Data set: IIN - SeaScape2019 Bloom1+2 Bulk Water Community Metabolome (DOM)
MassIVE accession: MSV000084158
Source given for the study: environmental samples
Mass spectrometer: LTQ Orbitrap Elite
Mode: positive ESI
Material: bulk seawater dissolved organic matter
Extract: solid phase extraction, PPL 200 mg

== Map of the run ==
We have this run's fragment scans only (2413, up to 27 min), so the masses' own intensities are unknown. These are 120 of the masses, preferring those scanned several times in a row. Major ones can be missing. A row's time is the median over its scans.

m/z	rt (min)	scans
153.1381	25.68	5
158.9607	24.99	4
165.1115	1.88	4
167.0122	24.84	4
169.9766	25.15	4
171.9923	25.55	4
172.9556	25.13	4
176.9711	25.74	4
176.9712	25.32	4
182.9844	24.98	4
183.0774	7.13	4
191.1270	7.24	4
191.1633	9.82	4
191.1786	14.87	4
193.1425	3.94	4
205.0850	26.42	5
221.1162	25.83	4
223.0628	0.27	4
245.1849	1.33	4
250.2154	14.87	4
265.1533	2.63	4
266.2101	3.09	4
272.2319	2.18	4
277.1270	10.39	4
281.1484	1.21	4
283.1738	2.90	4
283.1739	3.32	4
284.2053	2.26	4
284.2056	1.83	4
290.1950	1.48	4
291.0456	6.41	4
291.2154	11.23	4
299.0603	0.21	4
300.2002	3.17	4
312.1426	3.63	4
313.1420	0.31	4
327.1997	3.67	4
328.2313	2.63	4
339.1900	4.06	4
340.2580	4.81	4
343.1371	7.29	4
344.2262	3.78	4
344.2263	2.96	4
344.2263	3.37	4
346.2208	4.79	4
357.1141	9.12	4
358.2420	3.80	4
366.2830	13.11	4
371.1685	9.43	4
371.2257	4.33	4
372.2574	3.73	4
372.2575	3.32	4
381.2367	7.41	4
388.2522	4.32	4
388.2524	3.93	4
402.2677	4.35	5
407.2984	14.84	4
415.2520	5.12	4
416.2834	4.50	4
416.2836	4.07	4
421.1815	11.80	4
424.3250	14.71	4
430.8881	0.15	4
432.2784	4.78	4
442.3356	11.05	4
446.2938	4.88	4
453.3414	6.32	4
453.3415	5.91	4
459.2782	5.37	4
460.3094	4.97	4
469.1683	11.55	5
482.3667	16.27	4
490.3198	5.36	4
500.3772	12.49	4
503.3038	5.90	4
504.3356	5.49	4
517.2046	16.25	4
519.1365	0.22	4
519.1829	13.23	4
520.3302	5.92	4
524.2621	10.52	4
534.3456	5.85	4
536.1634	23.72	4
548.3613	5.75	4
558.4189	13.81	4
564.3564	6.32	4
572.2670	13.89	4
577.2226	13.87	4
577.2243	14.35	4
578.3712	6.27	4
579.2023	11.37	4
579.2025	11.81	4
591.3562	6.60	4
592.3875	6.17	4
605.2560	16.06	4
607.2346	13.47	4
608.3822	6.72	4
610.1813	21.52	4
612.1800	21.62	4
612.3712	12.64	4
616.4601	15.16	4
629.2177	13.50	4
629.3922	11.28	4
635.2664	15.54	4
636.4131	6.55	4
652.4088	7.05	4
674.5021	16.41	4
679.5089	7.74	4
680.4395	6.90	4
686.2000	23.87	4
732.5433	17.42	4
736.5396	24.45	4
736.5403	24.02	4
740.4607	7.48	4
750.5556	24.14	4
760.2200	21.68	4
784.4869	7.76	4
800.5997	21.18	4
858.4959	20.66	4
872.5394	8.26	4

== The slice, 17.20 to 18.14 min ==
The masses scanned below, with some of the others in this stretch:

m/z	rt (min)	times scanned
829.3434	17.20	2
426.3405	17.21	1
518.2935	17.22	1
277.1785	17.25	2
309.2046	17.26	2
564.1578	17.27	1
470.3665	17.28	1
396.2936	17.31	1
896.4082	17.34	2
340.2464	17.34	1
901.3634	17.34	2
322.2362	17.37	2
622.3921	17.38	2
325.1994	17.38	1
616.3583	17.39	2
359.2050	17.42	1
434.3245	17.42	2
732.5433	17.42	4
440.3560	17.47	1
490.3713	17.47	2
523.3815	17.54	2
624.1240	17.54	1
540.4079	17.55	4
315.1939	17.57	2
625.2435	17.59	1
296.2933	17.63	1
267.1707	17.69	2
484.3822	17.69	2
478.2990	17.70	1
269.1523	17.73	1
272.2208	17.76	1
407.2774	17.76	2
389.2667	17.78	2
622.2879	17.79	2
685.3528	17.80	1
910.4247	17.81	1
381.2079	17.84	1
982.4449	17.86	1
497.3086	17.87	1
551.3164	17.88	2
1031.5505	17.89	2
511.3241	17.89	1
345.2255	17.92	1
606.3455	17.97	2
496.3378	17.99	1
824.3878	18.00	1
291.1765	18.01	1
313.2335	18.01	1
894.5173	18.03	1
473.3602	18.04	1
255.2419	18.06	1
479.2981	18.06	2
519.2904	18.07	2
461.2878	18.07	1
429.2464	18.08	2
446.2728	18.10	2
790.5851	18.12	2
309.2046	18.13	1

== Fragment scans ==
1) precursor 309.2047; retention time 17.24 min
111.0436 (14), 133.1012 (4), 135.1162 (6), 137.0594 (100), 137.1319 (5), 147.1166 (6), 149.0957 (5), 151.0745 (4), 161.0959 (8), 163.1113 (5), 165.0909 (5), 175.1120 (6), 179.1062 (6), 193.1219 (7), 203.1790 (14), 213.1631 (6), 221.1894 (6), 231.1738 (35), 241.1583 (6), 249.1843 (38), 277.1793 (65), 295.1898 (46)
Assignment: Ion formula C18H29O4+; adduct and structure open. (p = 0.98).
Annotated peaks: 295.1898 C17H27O4+ (loss of CH2); 277.1793 C17H25O3+ (loss of CH4O); 249.1843 C16H25O2+ (loss of C2H4O2); 241.1583 C17H21O+; 231.1738 C16H23O+ (loss of C2H6O3); 221.1894 C15H25O+ (loss of C3H4O3); 213.1631 C16H21+; 203.1790 C15H23+; 193.1219 C12H17O2+; 179.1062 C11H15O2+; 175.1120 C12H15O+; 165.0909 C10H13O2+; 163.1113 C11H15O+; 161.0959 C11H13O+; 149.0957 C10H13O+; 147.1166 C11H15+; 137.1319 C10H17+; 137.0594 C8H9O2+; 135.1162 C10H15+; 111.0436 C6H7O2+

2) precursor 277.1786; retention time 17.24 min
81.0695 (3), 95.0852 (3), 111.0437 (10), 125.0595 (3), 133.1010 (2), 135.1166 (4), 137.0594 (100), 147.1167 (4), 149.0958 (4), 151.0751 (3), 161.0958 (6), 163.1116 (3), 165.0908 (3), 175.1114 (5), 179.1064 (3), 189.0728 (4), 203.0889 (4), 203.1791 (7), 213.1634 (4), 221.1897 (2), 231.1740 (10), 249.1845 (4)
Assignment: Ion formula C17H25O3+; adduct and structure open. (p = 1.00).
Annotated peaks: 249.1845 C16H25O2+ (loss of CO); 231.1740 C16H23O+ (loss of CH2O2); 203.1791 C15H23+ (loss of C2H2O3); 175.1114 C12H15O+; 161.0958 C11H13O+; 147.1167 C11H15+; 137.0594 C8H9O2+; 135.1166 C10H15+; 111.0437 C6H7O2+

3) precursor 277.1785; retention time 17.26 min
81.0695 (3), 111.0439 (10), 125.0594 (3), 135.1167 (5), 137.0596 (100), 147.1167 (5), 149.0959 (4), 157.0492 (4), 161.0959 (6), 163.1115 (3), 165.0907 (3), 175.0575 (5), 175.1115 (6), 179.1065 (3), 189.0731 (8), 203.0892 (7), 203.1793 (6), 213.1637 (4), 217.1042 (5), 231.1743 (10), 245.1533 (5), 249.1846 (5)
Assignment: Ion formula C17H25O3+; adduct and structure open. (p = 1.00).
Annotated peaks: 249.1846 C16H25O2+ (loss of CO); 245.1533 C16H21O2+ (loss of CH4O); 231.1743 C16H23O+ (loss of CH2O2); 203.1793 C15H23+ (loss of C2H2O3); 175.1115 C12H15O+; 161.0959 C11H13O+; 147.1167 C11H15+; 137.0596 C8H9O2+; 135.1167 C10H15+; 111.0439 C6H7O2+

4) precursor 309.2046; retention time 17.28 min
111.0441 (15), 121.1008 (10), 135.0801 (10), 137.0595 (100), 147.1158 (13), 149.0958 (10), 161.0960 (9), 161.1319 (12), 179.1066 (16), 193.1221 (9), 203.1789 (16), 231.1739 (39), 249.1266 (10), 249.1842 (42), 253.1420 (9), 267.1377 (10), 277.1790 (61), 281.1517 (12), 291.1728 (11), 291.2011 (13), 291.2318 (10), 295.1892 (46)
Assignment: Likely formula C18H28O4 ([M+H]+, ion C18H29O4+). (p = 0.77).
Annotated peaks: 295.1892 C17H27O4+ (loss of CH2); 277.1790 C17H25O3+ (loss of CH4O); 253.1420 C14H21O4+ (loss of C4H8); 249.1842 C16H25O2+ (loss of C2H4O2); 231.1739 C16H23O+ (loss of C2H6O3); 203.1789 C15H23+; 193.1221 C12H17O2+; 179.1066 C11H15O2+; 161.1319 C12H17+; 161.0960 C11H13O+; 149.0958 C10H13O+; 147.1158 C11H15+; 137.0595 C8H9O2+; 135.0801 C9H11O+; 121.1008 C9H13+; 111.0441 C6H7O2+

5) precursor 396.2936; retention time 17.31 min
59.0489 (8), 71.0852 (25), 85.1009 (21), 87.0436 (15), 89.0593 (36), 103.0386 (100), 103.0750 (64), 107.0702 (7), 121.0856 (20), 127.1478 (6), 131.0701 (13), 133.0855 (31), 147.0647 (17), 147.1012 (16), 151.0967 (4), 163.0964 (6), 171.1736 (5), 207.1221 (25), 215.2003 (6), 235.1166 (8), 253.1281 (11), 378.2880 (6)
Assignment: Likely formula C19H38O7 ([M+NH4]+, ion C19H42NO7+). (p = 0.96).
Candidates for C19H38O7 [M+NH4]+, with the chance of each: 2-[2-[2-[2-(2-nonoxyethoxy)ethoxy]ethoxy]ethoxy]acetic acid, CCCCCCCCCOCCOCCOCCOCCOCC(=O)O (in silico): 21%; something else: 79%
Annotated peaks: 253.1281 C10H21O7+; 215.2003 C13H27O2+; 207.1221 C9H19O5+; 171.1736 C11H23O+; 163.0964 C7H15O4+; 151.0967 C6H15O4+; 147.1012 C7H15O3+; 147.0647 C6H11O4+; 133.0855 C6H13O3+; 131.0701 C6H11O3+; 127.1478 C9H19+; 121.0856 C5H13O3+; 107.0702 C4H11O3+; 103.0750 C5H11O2+; 103.0386 C4H7O3+; 89.0593 C4H9O2+; 87.0436 C4H7O2+; 85.1009 C6H13+; 71.0852 C5H11+; 59.0489 C3H7O+

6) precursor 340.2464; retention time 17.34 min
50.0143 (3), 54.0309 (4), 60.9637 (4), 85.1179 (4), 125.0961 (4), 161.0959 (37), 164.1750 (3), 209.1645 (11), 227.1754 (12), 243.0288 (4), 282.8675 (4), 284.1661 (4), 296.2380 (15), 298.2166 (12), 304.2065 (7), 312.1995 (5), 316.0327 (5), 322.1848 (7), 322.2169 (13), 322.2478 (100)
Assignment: Ion formula C19H34NO4+; adduct and structure open. This ion alone may not settle the call.

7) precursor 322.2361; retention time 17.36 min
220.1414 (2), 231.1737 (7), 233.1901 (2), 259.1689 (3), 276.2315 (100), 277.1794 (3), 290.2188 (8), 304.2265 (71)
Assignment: Ion formula C19H32NO3+; adduct and structure open. (p = 1.00).
Annotated peaks: 304.2265 C19H30NO2+ (loss of H2O); 276.2315 C18H30NO+ (loss of CH2O2); 231.1737 C16H23O+ (loss of C3H9NO2)

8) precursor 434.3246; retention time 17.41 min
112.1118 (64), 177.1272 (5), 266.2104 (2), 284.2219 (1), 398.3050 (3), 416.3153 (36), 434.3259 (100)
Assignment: Ion formula C26H44NO4+; adduct and structure open. (p = 1.00). Class: Steroids and steroid derivatives.
Annotated peaks: 434.3259 C26H44NO4+ (precursor); 416.3153 C26H42NO3+ (loss of H2O); 398.3050 C26H40NO2+ (loss of 2 H2O); 177.1272 C12H17O+; 112.1118 C7H14N+

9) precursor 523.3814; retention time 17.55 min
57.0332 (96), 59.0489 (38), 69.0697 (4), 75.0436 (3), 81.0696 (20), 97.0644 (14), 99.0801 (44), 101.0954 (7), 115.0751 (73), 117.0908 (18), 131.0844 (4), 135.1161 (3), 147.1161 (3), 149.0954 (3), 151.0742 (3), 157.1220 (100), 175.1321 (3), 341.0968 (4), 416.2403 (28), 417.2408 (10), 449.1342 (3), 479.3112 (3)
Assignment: Likely formula C27H54O9 ([M+H]+, ion C27H55O9+). (p = 0.91). Class: Organooxygen compounds.
Candidates, with the chance of each: PPG (9), CC(O)COC(C)COC(C)COC(C)COC(C)COC(C)COC(C)COC(C)COC(C)CO as [M+H-H2O]+: 16%; C=CCOCC(C)OCC(C)OCC(C)OCC(C)OCC(C)OCC(C)OCC(C)OCC(C)O as [M+H]+ (in silico): 14%; C=CCOC(C)COC(C)COC(C)COC(C)COC(C)COC(C)COC(C)COC(C)CO as [M+H]+ (in silico): 3%; something else: 67%
Annotated peaks: 157.1220 C9H17O2+; 117.0908 C6H13O2+; 115.0751 C6H11O2+; 101.0954 C6H13O+; 99.0801 C6H11O+; 97.0644 C6H9O+; 81.0696 C6H9+; 59.0489 C3H7O+; 57.0332 C3H5O+

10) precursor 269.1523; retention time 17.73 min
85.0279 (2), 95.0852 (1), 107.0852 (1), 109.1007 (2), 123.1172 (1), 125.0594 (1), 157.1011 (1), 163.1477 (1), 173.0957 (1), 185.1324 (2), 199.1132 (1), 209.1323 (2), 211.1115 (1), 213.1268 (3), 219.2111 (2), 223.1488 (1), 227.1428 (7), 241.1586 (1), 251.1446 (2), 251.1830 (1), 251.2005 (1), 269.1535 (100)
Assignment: Ion formula C18H21O2+; adduct and structure open. (p = 0.99).
Annotated peaks: 269.1535 C18H21O2+ (precursor); 241.1586 C17H21O+ (loss of CO); 227.1428 C16H19O+ (loss of C2H2O); 213.1268 C15H17O+ (loss of C3H4O); 211.1115 C15H15O+ (loss of C3H6O); 209.1323 C16H17+ (loss of C2H4O2); 185.1324 C14H17+ (loss of C4H4O2); 173.0957 C12H13O+ (loss of C6H8O); 157.1011 C12H13+; 125.0594 C7H9O2+; 123.1172 C9H15+; 109.1007 C8H13+; 107.0852 C8H11+; 95.0852 C7H11+; 85.0279 C4H5O2+

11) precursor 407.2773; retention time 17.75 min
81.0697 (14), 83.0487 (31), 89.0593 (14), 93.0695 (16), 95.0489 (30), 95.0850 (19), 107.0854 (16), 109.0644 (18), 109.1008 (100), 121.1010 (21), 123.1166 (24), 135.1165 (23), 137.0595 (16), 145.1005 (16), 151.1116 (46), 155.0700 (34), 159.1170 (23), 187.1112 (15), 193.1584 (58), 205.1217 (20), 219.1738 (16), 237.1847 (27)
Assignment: Ion formula C24H39O5+; adduct and structure open. (p = 1.00).
Annotated peaks: 237.1847 C15H25O2+; 219.1738 C15H23O+; 205.1217 C13H17O2+; 193.1584 C13H21O+; 187.1112 C13H15O+; 159.1170 C12H15+; 155.0700 C8H11O3+; 151.1116 C10H15O+; 145.1005 C11H13+; 137.0595 C8H9O2+; 135.1165 C10H15+; 123.1166 C9H15+; 121.1010 C9H13+; 109.1008 C8H13+; 109.0644 C7H9O+; 107.0854 C8H11+; 95.0850 C7H11+; 95.0489 C6H7O+; 93.0695 C7H9+; 83.0487 C5H7O+; 81.0697 C6H9+

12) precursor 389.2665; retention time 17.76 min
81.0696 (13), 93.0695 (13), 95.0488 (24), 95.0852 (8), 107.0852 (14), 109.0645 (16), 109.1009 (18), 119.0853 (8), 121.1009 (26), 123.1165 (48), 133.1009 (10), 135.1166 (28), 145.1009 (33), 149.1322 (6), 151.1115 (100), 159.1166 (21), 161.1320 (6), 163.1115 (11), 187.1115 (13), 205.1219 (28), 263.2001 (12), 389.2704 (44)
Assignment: Ion formula C24H37O4+; adduct and structure open. (p = 1.00).
Annotated peaks: 389.2704 C24H37O4+ (precursor); 263.2001 C17H27O2+; 205.1219 C13H17O2+; 187.1115 C13H15O+; 163.1115 C11H15O+; 161.1320 C12H17+; 159.1166 C12H15+; 151.1115 C10H15O+; 149.1322 C11H17+; 145.1009 C11H13+; 135.1166 C10H15+; 133.1009 C10H13+; 123.1165 C9H15+; 121.1009 C9H13+; 119.0853 C9H11+; 109.1009 C8H13+; 109.0645 C7H9O+; 107.0852 C8H11+; 95.0852 C7H11+; 95.0488 C6H7O+; 93.0695 C7H9+; 81.0696 C6H9+

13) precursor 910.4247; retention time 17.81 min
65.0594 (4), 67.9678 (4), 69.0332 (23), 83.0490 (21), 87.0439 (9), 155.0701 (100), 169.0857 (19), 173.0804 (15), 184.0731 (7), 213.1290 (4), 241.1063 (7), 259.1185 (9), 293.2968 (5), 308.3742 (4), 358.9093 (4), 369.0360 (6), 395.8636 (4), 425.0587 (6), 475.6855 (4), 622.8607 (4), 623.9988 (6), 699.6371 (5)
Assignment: Tentative composition C41H68NO21+. (p = 0.53).
Annotated peaks: 241.1063 C12H17O5+; 173.0804 C8H13O4+; 169.0857 C9H13O3+; 155.0701 C8H11O3+; 87.0439 C4H7O2+; 83.0490 C5H7O+; 69.0332 C4H5O+

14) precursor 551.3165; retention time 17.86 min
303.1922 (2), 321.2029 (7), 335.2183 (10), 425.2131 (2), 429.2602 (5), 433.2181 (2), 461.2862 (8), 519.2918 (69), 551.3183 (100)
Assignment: Likely formula C28H48O9 ([M+Na]+, ion C28H48NaO9+). (p = 0.99).
Annotated peaks: 551.3183 C28H48NaO9+ (precursor); 519.2918 C27H44NaO8+ (loss of CH4O); 461.2862 C25H42NaO6+ (loss of C3H6O3); 429.2602 C24H38NaO5+; 335.2183 C18H32NaO4+; 321.2029 C17H30NaO4+

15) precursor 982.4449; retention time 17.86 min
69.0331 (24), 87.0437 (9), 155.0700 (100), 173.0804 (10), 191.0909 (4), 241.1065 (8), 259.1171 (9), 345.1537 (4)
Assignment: Likely formula C44H68O23 ([M+NH4]+, ion C44H72NO23+). (p = 0.90).
Candidates for C44H68O23 [M+NH4]+, with the chance of each: CC(O)CC(=O)OC(C)CC(=O)OC(C)CC(=O)OC(C)CC(=O)OC(C)CC(=O)OC(C)CC(=O)OC(C)CC(=O)OC(C)CC(=O)OC(C)CC(=O)OC(C)CC(=O)OC(C)CC(=O)O (in silico): 19%; something else: 81%
Annotated peaks: 259.1171 C12H19O6+; 241.1065 C12H17O5+; 191.0909 C8H15O5+; 173.0804 C8H13O4+; 155.0700 C8H11O3+; 87.0437 C4H7O2+; 69.0331 C4H5O+

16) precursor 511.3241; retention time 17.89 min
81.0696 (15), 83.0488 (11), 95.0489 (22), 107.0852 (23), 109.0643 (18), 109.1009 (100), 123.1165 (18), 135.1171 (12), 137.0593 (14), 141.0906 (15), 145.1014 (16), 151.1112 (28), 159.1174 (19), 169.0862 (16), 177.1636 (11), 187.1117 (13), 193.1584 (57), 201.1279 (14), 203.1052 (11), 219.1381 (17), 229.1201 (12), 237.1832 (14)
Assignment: Likely formula C28H46O8 ([M+H]+, ion C28H47O8+). (p = 0.92).
Annotated peaks: 219.1381 C14H19O2+; 203.1052 C13H15O2+; 201.1279 C14H17O+; 193.1584 C13H21O+; 187.1117 C13H15O+; 177.1636 C13H21+; 169.0862 C9H13O3+; 159.1174 C12H15+; 151.1112 C10H15O+; 145.1014 C11H13+; 141.0906 C8H13O2+; 137.0593 C8H9O2+; 135.1171 C10H15+; 123.1165 C9H15+; 109.1009 C8H13+; 109.0643 C7H9O+; 107.0852 C8H11+; 95.0489 C6H7O+; 83.0488 C5H7O+; 81.0696 C6H9+

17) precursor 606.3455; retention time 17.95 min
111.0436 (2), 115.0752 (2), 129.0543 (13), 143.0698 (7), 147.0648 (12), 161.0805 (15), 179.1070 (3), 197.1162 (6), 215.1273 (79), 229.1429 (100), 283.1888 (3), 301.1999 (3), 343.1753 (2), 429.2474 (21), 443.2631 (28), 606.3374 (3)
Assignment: Likely formula C29H48O12 ([M+NH4]+, ion C29H52NO12+). (p = 0.98). Class: Carboxylic acids and derivatives.
Annotated peaks: 443.2631 C23H39O8+; 429.2474 C22H37O8+; 229.1429 C12H21O4+; 215.1273 C11H19O4+; 197.1162 C11H17O3+; 161.0805 C7H13O4+; 147.0648 C6H11O4+; 143.0698 C7H11O3+; 129.0543 C6H9O3+

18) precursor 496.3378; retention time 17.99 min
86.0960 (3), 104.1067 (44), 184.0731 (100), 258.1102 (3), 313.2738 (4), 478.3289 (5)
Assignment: Fragments are those of a lysophosphatidylcholine. Mass fits LPC 16:0, C24H50NO7P, as [M+H]+.
Annotated peaks: 478.3289 C24H49NO6P+ (loss of H2O); 184.0731 C5H15NO4P+; 104.1067 C5H14NO+

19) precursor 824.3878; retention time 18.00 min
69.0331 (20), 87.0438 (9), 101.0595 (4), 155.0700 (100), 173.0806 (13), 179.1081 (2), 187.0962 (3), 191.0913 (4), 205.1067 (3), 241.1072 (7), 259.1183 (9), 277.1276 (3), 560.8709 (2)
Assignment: Likely formula C37H58O19 ([M+NH4]+, ion C37H62NO19+). (p = 0.73).
Candidates for C37H58O19 [M+NH4]+, with the chance of each: COC(=O)CC(C)OC(=O)CC(C)OC(=O)CC(C)OC(=O)CC(C)OC(=O)CC(C)OC(=O)CC(C)OC(=O)CC(C)OC(=O)CC(C)OC(=O)CC(C)O (in silico): 10%; something else: 90%
Annotated peaks: 241.1072 C12H17O5+; 191.0913 C8H15O5+; 173.0806 C8H13O4+; 155.0700 C8H11O3+; 87.0438 C4H7O2+; 69.0331 C4H5O+

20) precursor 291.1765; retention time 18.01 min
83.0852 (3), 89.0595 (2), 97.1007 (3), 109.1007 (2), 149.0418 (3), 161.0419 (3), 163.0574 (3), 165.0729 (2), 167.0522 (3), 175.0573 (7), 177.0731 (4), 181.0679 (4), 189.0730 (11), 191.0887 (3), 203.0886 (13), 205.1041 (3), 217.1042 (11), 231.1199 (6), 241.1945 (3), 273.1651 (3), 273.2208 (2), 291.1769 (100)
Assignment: Tentative composition C18H27OS+. (p = 0.82).
Annotated peaks: 291.1769 C18H27OS+ (precursor); 241.1945 C18H25+ (loss of H2OS); 231.1199 C15H19S+ (loss of C3H8O); 217.1042 C14H17S+ (loss of C4H10O); 205.1041 C13H17S+ (loss of C5H10O); 203.0886 C13H15S+ (loss of C5H12O); 191.0887 C12H15S+; 189.0730 C12H13S+; 181.0679 C10H13OS+; 177.0731 C11H13S+; 175.0573 C11H11S+; 167.0522 C9H11OS+; 165.0729 C10H13S+; 163.0574 C10H11S+; 161.0419 C10H9S+; 149.0418 C9H9S+; 109.1007 C8H13+; 97.1007 C7H13+; 83.0852 C6H11+

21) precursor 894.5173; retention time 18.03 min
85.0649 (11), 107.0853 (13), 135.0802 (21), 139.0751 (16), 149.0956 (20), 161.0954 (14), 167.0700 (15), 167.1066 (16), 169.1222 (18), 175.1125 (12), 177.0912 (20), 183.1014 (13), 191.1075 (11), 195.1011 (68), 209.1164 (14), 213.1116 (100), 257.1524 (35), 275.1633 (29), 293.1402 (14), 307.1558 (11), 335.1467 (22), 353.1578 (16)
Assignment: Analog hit: pectenotoxin 2 | CC1=CC(C)CC2(C)CCC(O2)C23CCC(C)(CC(O2)C2OC(C)(CC2=O)C(O)C2CCC4(CCCC(O4)C(C)C(=O)OC4CC(C5(O)OCCC(C)C5O)OC4C=C1)O2)O3 | [M+NH4]+ | delta +18.0106 | +H2O. That gives C47H76NO15+. The formula is firmer than the structure.
Annotated peaks: 353.1578 C18H25O7+; 307.1558 C20H21NO2+•; 293.1402 C19H19NO2+•; 275.1633 C17H23O3+; 257.1524 C17H21O2+; 213.1116 C11H17O4+; 209.1164 C12H17O3+; 195.1011 C11H15O3+; 183.1014 C10H15O3+; 177.0912 C11H13O2+; 169.1222 C10H17O2+; 167.1066 C10H15O2+; 161.0954 C11H13O+; 149.0956 C10H13O+; 139.0751 C8H11O2+; 85.0649 C5H9O+

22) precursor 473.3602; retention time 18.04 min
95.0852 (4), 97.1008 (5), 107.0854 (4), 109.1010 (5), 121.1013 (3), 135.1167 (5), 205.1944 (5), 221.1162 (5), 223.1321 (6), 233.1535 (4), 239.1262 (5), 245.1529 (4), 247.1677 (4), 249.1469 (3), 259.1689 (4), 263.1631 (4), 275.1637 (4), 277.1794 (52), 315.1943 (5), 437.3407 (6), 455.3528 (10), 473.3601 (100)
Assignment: Ion formula C30H49O4+; adduct and structure open. (p = 1.00).
Annotated peaks: 473.3601 C30H49O4+ (precursor); 437.3407 C30H45O2+ (loss of 2 H2O); 315.1943 C20H27O3+; 277.1794 C17H25O3+; 275.1637 C17H23O3+; 263.1631 C16H23O3+; 259.1689 C17H23O2+; 249.1469 C15H21O3+; 247.1677 C16H23O2+; 245.1529 C16H21O2+; 239.1262 C13H19O4+; 233.1535 C15H21O2+; 223.1321 C13H19O3+; 221.1162 C13H17O3+; 205.1944 C15H25+; 135.1167 C10H15+; 121.1013 C9H13+; 109.1010 C8H13+; 107.0854 C8H11+; 97.1008 C7H13+; 95.0852 C7H11+

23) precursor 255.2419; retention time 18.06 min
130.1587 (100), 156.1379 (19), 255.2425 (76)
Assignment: Likely formula C15H30N2O ([M+H]+, ion C15H31N2O+). (p = 0.99). Class: Organic carbonic acids and derivatives.
Candidates for C15H30N2O [M+H]+, with the chance of each: 1,1-dibutyl-3-cyclohexylurea, CCCCN(CCCC)C(=O)NC1CCCCC1: 32%; 3-cyclohexyl-1,1-bis(2-methylpropyl)urea, CC(C)CN(CC(C)C)C(=O)NC1CCCCC1: 17%; something else: 51%
Annotated peaks: 255.2425 C15H31N2O+ (precursor); 156.1379 C9H18NO+ (loss of C6H13N); 130.1587 C8H20N+

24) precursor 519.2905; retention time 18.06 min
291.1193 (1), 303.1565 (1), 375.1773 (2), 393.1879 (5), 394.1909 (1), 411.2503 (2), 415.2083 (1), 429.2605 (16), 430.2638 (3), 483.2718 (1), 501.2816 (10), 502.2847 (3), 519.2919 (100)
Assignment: Likely formula C27H44O8 ([M+Na]+, ion C27H44NaO8+). (p = 0.99).
Annotated peaks: 519.2919 C27H44NaO8+ (precursor); 501.2816 C27H42NaO7+ (loss of H2O); 429.2605 C24H38NaO5+ (loss of C3H6O3); 411.2503 C24H36NaO4+; 393.1879 C19H30NaO7+; 375.1773 C19H28NaO6+; 303.1565 C16H24NaO4+; 291.1193 C14H20NaO5+

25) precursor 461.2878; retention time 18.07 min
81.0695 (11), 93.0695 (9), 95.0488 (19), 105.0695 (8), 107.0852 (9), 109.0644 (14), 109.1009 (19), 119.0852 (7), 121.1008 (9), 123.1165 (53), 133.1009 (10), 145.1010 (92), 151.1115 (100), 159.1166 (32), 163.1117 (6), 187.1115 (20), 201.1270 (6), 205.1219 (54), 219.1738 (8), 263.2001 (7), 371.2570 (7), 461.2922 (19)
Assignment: Ion formula C27H41O6+; adduct and structure open. (p = 0.98).
Annotated peaks: 461.2922 C27H41O6+ (precursor); 371.2570 C24H35O3+ (loss of C3H6O3); 263.2001 C17H27O2+; 219.1738 C15H23O+; 205.1219 C13H17O2+; 201.1270 C14H17O+; 187.1115 C13H15O+; 163.1117 C11H15O+; 159.1166 C12H15+; 151.1115 C10H15O+; 145.1010 C11H13+; 133.1009 C10H13+; 123.1165 C9H15+; 121.1008 C9H13+; 119.0852 C9H11+; 109.1009 C8H13+; 109.0644 C7H9O+; 107.0852 C8H11+; 105.0695 C8H9+; 95.0488 C6H7O+; 93.0695 C7H9+; 81.0695 C6H9+

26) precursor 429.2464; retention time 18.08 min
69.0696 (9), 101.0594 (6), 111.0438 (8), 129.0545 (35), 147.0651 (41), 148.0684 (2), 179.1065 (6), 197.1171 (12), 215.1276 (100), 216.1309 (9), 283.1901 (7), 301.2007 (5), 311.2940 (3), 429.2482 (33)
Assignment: Ion formula C22H37O8+; adduct and structure open. (p = 0.99).
Annotated peaks: 429.2482 C22H37O8+ (precursor); 301.2007 C16H29O5+; 283.1901 C16H27O4+; 215.1276 C11H19O4+; 197.1171 C11H17O3+; 179.1065 C11H15O2+; 147.0651 C6H11O4+; 129.0545 C6H9O3+; 111.0438 C6H7O2+; 101.0594 C5H9O2+; 69.0696 C5H9+

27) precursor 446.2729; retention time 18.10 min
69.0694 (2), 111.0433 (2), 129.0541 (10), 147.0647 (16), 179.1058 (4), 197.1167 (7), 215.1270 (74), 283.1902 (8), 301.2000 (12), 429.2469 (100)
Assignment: Ion formula C22H40NO8+; adduct and structure open. (p = 1.00).
Annotated peaks: 429.2469 C22H37O8+ (loss of NH3); 301.2000 C16H29O5+; 283.1902 C16H27O4+; 215.1270 C11H19O4+; 197.1167 C11H17O3+; 179.1058 C11H15O2+; 147.0647 C6H11O4+; 129.0541 C6H9O3+

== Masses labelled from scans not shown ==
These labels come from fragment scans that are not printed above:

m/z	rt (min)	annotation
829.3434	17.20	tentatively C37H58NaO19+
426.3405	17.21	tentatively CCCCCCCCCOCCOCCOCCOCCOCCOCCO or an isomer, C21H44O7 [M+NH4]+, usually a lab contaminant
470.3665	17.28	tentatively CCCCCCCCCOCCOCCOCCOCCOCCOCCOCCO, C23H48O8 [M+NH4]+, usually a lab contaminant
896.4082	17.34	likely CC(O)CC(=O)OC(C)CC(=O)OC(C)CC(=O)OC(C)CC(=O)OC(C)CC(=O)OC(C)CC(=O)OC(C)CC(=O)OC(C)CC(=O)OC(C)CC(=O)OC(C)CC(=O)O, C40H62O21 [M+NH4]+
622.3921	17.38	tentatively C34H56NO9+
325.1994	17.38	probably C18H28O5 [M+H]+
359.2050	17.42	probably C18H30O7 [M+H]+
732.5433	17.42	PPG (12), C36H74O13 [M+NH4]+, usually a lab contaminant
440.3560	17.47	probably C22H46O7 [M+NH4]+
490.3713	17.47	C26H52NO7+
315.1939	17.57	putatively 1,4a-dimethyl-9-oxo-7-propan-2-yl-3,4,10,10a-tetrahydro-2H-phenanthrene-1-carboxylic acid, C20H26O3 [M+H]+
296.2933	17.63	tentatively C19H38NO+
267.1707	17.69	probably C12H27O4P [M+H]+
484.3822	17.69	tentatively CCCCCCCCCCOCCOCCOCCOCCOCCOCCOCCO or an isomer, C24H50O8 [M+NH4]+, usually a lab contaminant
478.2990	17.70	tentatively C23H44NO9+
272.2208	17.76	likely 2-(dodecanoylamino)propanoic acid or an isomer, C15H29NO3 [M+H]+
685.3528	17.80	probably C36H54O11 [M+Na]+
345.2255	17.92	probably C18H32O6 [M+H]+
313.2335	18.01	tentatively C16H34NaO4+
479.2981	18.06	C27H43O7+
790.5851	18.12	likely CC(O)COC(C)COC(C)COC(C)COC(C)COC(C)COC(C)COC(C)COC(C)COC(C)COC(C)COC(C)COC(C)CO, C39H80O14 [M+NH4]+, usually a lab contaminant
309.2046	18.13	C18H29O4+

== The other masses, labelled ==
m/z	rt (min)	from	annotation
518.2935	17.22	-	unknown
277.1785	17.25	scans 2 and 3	C17H25O3+
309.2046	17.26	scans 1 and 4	probably C18H28O4 [M+H]+
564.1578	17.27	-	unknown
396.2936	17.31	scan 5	probably C19H38O7 [M+NH4]+
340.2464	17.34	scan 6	probably C19H34NO4+
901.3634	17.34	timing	probably [M+Na]+ of the molecule that gives 896.4082 (C40H62O21)
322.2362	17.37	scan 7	C19H32NO3+
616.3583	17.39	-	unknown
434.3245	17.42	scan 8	C26H44NO4+
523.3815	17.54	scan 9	probably C27H54O9 [M+H]+
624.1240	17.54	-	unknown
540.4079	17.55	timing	probably [M+NH4]+ of the molecule that gives 523.3815 (C27H54O9)
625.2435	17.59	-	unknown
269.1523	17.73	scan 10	C18H21O2+
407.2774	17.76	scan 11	C24H39O5+
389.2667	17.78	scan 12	C24H37O4+
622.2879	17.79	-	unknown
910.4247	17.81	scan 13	tentatively C41H68NO21+
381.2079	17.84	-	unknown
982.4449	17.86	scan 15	probably C44H68O23 [M+NH4]+
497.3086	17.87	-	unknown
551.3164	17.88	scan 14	probably C28H48O9 [M+Na]+
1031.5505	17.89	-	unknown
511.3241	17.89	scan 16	probably C28H46O8 [M+H]+
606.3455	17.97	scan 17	probably C29H48O12 [M+NH4]+
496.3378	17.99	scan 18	LPC 16:0, C24H50NO7P [M+H]+
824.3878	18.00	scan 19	probably C37H58O19 [M+NH4]+
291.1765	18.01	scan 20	tentatively C18H27OS+
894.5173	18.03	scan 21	C47H76NO15+
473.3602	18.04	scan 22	C30H49O4+
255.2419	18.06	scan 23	probably C15H30N2O [M+H]+
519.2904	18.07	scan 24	probably C27H44O8 [M+Na]+
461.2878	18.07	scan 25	C27H41O6+
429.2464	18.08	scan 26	C22H37O8+
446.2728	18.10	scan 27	C22H40NO8+

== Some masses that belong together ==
- At 17.34 min, 2 masses probably come from one molecule, likely CC(O)CC(=O)OC(C)CC(=O)OC(C)CC(=O)OC(C)CC(=O)OC(C)CC(=O)OC(C)CC(=O)OC(C)CC(=O)OC(C)CC(=O)OC(C)CC(=O)OC(C)CC(=O)O (C40H62O21): 896.4082 [M+NH4]+ and 901.3634 [M+Na]+.
- At 17.54 min, 2 masses probably come from one molecule, C27H54O9: 523.3815 [M+H]+ and 540.4079 [M+NH4]+.